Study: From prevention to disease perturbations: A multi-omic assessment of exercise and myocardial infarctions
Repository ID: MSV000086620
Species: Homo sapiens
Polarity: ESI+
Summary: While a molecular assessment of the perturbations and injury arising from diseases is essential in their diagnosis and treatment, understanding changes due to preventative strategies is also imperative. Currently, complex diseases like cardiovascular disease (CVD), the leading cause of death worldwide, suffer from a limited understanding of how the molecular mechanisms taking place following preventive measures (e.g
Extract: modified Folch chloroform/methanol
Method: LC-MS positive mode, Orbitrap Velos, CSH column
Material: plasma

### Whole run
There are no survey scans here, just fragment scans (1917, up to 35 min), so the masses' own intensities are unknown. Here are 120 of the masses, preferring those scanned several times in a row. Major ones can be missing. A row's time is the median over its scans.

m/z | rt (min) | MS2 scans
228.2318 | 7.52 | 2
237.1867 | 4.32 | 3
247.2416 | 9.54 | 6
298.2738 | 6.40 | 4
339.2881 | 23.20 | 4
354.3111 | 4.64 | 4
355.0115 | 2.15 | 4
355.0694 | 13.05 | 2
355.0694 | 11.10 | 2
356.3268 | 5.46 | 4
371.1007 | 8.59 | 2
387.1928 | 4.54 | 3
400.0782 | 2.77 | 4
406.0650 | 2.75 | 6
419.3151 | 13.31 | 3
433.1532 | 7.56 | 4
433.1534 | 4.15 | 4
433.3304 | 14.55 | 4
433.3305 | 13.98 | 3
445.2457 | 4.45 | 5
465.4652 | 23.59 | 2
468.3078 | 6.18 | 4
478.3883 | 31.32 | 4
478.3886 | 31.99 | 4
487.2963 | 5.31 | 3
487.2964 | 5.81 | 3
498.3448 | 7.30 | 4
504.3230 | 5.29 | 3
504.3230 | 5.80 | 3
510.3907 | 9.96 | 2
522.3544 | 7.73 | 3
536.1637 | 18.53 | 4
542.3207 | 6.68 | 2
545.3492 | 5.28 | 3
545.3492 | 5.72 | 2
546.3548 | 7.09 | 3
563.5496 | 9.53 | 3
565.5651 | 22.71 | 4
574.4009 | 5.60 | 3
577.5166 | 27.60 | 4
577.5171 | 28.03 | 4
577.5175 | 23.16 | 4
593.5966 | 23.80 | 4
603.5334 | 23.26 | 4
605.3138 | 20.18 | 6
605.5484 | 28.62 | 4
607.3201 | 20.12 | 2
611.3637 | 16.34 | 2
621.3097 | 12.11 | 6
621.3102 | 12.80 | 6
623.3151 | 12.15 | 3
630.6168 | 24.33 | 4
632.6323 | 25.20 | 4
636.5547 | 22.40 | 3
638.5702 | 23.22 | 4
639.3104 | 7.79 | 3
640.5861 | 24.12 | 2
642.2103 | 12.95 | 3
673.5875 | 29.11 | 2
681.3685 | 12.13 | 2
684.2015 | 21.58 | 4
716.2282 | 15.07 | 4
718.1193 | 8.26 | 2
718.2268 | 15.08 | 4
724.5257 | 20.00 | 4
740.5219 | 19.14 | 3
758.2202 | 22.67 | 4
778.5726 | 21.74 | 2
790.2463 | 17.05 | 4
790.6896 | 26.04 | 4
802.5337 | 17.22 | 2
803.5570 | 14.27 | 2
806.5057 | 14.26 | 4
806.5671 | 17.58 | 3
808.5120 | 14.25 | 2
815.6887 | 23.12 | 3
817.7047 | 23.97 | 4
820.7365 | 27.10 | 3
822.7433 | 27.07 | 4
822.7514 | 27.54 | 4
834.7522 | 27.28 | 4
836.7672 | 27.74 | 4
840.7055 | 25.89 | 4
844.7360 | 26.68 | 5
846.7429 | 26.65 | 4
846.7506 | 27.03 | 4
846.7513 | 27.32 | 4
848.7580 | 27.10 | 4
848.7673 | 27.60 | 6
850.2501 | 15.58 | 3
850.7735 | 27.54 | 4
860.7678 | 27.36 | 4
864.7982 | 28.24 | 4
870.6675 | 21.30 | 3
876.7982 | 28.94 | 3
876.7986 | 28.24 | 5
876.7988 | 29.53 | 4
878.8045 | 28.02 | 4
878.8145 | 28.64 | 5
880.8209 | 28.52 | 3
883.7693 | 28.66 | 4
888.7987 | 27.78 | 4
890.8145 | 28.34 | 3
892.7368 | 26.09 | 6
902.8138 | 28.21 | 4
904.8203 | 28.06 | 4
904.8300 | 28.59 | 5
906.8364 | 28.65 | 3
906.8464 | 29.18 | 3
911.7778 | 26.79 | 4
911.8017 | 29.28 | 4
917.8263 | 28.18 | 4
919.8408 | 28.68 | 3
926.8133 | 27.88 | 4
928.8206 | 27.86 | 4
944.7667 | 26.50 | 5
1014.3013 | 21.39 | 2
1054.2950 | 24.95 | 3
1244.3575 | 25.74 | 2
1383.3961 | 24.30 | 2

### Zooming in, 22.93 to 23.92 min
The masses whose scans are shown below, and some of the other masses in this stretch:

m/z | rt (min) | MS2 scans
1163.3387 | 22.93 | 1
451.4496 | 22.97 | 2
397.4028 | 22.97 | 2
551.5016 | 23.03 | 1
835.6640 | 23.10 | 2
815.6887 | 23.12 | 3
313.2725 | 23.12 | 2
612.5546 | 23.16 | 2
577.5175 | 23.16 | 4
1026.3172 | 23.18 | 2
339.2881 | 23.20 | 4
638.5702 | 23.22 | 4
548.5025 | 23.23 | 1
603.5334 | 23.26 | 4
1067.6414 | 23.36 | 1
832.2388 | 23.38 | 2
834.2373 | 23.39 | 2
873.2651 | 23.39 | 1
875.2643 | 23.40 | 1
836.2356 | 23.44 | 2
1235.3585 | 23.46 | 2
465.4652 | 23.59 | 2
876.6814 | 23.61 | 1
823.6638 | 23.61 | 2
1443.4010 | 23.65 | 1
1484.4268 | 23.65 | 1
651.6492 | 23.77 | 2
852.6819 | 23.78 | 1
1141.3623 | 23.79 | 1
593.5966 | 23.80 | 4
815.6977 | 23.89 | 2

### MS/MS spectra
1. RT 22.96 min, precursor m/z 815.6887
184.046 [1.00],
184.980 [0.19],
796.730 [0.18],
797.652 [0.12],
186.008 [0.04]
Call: Ion formula probably C47H94N2O6P+. What was isolated is the M+2 isotope of that ion.

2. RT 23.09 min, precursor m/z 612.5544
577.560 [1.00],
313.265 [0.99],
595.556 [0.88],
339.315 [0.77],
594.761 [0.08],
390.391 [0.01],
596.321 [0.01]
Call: Ion formula probably C37H74NO5+. This scan alone may not settle the call.

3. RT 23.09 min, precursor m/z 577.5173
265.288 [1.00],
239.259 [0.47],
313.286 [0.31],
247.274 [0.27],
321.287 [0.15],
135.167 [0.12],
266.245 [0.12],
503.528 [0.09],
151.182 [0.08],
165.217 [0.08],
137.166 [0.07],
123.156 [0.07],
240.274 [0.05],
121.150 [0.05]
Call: Ion formula probably C37H69O4+.

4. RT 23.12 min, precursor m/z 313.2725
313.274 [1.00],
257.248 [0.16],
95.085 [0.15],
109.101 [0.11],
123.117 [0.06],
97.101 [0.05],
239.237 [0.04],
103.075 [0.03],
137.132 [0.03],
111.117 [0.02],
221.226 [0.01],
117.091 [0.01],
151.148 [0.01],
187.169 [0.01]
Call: Composition C19H37O3+; not identified further. Likely class: Glycerolipids.
Fragment ions:
  95.085: C7H11+
  97.101: C7H13+
  103.075: C5H11O2+
  109.101: C8H13+
  111.117: C8H15+
  117.091: C6H13O2+
  123.117: C9H15+
  137.132: C10H17+
  151.148: C11H19+
  187.169: C11H23O2+
  221.226: C16H29+ (loss of C3H8O3)
  239.237: C16H31O+ (loss of C3H6O2)
  257.248: C16H33O2+ (loss of C3H4O)
  313.274: C19H37O3+ (precursor)

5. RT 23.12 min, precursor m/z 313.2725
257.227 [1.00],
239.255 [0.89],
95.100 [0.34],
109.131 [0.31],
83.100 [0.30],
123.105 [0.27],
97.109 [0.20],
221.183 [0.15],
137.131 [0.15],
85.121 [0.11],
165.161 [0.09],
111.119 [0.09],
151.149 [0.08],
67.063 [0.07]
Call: Ion formula probably C19H37O3+. Some main peaks are unassigned, so the spectrum may be mixed.

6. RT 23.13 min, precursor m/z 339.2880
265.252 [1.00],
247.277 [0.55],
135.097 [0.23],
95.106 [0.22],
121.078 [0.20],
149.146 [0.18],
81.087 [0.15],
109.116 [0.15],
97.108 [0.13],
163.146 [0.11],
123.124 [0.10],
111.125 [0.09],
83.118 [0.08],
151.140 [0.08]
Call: Ion formula probably C21H39O3+. Some main peaks are unassigned, so the spectrum may be mixed.

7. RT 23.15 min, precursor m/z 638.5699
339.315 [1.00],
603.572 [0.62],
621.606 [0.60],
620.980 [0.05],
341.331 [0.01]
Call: Ion formula probably C39H76NO5+. This scan alone may not settle the call. Some main peaks are unassigned, so the spectrum may be mixed.

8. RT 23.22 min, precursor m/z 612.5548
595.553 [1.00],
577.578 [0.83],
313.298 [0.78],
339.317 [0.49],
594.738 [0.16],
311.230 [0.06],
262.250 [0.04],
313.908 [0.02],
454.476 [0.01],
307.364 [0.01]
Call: Ion formula probably C37H74NO5+. This scan alone may not settle the call.

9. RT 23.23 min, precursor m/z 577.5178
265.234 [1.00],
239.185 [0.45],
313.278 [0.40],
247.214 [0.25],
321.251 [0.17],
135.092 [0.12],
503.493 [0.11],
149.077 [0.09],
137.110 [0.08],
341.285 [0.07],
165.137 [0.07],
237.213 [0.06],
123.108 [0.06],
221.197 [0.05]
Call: Composition C37H69O4+; not identified further. This scan alone may not settle the call.

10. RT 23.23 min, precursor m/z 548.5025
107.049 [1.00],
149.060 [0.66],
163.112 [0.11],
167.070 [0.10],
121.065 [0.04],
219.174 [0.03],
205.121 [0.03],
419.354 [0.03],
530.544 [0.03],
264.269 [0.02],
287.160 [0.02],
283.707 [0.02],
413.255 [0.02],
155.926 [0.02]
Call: [M+NH4]+ of C35H62O3; probably Irganox 1076, CCCCCCCCCCCCCCCCCCOC(=O)CCc1cc(C(C)(C)C)c(O)c(C(C)(C)C)c1 or a near isomer. Likely class: Fatty Acyls.
Fragment ions:
  107.049: C7H7O+
  149.060: C9H9O2+
  163.112: C11H15O+
  167.070: C9H11O3+

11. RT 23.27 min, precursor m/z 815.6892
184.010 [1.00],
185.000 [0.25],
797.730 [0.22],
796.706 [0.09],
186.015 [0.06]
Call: Ion formula probably C47H94N2O6P+. What was isolated is the M+2 isotope of that ion.

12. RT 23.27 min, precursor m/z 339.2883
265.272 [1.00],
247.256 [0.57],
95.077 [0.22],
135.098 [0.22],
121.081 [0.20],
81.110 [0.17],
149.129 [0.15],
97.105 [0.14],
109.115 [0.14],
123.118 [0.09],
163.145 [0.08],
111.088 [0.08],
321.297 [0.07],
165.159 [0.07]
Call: Composition C21H39O3+; not identified further. This scan alone may not settle the call. Some main peaks are unassigned, so the spectrum may be mixed.

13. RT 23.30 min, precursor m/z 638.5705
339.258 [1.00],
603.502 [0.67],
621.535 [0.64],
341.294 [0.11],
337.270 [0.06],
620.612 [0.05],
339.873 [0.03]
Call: Likely inorganic or metal-containing ion.

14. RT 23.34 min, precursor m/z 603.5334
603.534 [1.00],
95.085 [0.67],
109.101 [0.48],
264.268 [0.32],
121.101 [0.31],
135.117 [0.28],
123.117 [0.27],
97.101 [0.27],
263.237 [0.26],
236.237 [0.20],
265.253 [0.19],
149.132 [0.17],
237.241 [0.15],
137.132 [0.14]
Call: Ion C39H71O4+, likely [M+H-H2O]+ of C39H72O5; structure open. Likely class: Glycerolipids.
Fragment ions:
  95.085: C7H11+
  97.101: C7H13+
  109.101: C8H13+
  121.101: C9H13+
  123.117: C9H15+
  135.117: C10H15+
  137.132: C10H17+
  149.132: C11H17+
  263.237: C18H31O+
  265.253: C18H33O+
  603.534: C39H71O4+ (precursor)

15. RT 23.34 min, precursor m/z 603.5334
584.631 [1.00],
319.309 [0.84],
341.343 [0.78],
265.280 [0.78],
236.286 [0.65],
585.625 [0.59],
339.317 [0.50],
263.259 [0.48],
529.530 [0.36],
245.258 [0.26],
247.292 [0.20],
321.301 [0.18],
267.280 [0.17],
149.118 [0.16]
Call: Ion formula probably C39H71O4+. Some main peaks are unassigned, so the spectrum may be mixed.

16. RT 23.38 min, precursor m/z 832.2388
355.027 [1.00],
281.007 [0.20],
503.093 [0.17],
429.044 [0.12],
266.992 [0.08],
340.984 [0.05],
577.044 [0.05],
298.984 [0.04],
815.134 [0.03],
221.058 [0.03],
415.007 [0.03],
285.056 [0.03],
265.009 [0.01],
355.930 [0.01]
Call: Likely siloxane background ion. This scan alone may not settle the call.

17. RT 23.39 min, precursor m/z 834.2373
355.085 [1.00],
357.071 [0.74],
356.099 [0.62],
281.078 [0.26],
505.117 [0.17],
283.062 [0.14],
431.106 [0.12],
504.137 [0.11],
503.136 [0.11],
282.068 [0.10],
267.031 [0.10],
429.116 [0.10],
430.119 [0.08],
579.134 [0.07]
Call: Likely siloxane background ion. This scan alone may not settle the call.

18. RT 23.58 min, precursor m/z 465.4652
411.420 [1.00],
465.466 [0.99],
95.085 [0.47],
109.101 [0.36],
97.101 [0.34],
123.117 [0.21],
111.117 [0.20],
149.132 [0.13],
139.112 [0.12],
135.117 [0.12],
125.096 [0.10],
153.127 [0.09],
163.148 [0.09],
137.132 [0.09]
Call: Tentative formulas, best first: C31H61O2+, score 0.89. If C31H61O2+: assigned ions: 411.420 C27H55O2+, 163.148 C12H19+, 153.127 C10H17O+, 149.132 C11H17+, 139.112 C9H15O+, 137.132 C10H17+, 135.117 C10H15+, 125.096 C8H13O+, 123.117 C9H15+, 111.117 C8H15+, 109.101 C8H13+, 97.101 C7H13+, 95.085 C7H11+.

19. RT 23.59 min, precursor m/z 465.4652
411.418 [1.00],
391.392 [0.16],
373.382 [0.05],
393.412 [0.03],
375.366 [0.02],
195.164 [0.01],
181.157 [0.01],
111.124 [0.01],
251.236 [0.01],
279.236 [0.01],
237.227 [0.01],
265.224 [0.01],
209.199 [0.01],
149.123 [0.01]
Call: Tentative formulas, best first: C31H61O2+, score 0.70. If C31H61O2+: fragments: 411.418 C27H55O2+, 391.392 C27H51O+.

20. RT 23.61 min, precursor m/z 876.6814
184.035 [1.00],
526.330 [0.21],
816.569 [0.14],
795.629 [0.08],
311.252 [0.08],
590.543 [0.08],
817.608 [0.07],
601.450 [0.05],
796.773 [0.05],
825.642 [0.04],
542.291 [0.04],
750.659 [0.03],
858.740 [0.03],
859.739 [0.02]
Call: Ion formula probably C52H95NO7P+. This scan alone may not settle the call.

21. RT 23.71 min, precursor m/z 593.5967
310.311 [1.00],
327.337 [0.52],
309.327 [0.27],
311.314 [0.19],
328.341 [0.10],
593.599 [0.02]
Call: [M+H]+ of C38H76N2O2; probably CCCCCCCCCCCCCCCCCC(=O)NCCNC(=O)CCCCCCCCCCCCCCCCC or a near isomer. Likely class: Fatty Acyls.
Fragment ions:
  309.327: C20H41N2+
  310.311: C20H40NO+
  327.337: C20H43N2O+
  593.599: C38H77N2O2+ (precursor)

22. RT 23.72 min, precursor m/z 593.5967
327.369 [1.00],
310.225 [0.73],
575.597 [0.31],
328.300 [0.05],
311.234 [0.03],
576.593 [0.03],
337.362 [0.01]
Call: Composition C38H77N2O2+; not identified further. This scan alone may not settle the call. Some main peaks are unassigned, so the spectrum may be mixed.

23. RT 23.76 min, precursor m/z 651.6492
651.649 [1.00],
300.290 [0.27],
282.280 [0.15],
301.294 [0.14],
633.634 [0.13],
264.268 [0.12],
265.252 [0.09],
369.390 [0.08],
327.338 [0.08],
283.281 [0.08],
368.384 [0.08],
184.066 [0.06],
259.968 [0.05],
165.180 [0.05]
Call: Likely inorganic or metal-containing ion. This scan alone may not settle the call.

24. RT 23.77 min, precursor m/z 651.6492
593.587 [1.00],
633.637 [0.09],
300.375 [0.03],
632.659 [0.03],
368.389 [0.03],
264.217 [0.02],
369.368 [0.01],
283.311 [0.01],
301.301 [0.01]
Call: Likely inorganic or metal-containing ion. This scan alone may not settle the call.

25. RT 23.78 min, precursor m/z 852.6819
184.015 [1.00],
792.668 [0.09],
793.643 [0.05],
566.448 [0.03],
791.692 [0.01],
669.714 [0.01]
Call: Ion formula probably C50H95NO7P+. This scan alone may not settle the call.

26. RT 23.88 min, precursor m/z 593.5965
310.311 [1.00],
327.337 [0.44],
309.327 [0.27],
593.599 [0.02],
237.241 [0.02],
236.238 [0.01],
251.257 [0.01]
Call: [M+H]+ of C38H76N2O2; probably CCCCCCCCCCCCCCCCCC(=O)NCCNC(=O)CCCCCCCCCCCCCCCCC or a near isomer. Likely class: Fatty Acyls.
Fragment ions:
  309.327: C20H41N2+
  310.311: C20H40NO+
  327.337: C20H43N2O+
  593.599: C38H77N2O2+ (precursor)

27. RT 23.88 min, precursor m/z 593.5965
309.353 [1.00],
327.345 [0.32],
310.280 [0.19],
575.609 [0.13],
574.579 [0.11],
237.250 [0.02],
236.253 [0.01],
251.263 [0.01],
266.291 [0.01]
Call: Ion formula probably C38H77N2O2+. This scan alone may not settle the call.

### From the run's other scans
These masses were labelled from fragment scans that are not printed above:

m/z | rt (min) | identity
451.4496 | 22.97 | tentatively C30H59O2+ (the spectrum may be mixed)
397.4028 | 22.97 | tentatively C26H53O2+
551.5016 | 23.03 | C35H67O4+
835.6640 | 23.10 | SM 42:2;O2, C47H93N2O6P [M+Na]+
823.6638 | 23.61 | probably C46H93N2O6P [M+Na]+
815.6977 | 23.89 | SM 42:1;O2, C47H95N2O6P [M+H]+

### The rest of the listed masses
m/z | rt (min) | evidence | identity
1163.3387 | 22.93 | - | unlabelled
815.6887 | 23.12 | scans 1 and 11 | perhaps an isotope peak of C47H94N2O6P+
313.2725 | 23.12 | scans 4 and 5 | C19H37O3+
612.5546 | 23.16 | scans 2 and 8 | tentatively C37H74NO5+
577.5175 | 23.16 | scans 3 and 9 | tentatively C37H69O4+
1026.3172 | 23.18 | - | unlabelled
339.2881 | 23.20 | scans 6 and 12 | tentatively C21H39O3+ (the spectrum may be mixed)
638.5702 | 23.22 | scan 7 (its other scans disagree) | tentatively C39H76NO5+ (the spectrum may be mixed)
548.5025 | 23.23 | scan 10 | likely Irganox 1076 or an isomer, C35H62O3 [M+NH4]+, usually a lab contaminant
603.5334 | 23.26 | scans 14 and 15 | probably C39H72O5 [M+H-H2O]+
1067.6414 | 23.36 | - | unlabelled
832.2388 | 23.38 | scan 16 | probably a siloxane background ion
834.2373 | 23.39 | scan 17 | probably a siloxane background ion
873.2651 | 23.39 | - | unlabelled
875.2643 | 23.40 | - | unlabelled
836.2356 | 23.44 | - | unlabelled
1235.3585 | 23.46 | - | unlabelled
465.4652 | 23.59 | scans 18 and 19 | unlabelled
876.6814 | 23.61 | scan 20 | tentatively C52H95NO7P+
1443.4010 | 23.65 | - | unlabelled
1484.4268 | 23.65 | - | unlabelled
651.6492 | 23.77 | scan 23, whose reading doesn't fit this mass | unlabelled
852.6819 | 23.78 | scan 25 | tentatively C50H95NO7P+
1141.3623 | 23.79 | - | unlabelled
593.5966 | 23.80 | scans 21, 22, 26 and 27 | likely CCCCCCCCCCCCCCCCCC(=O)NCCNC(=O)CCCCCCCCCCCCCCCCC or an isomer, C38H76N2O2 [M+H]+, usually a lab contaminant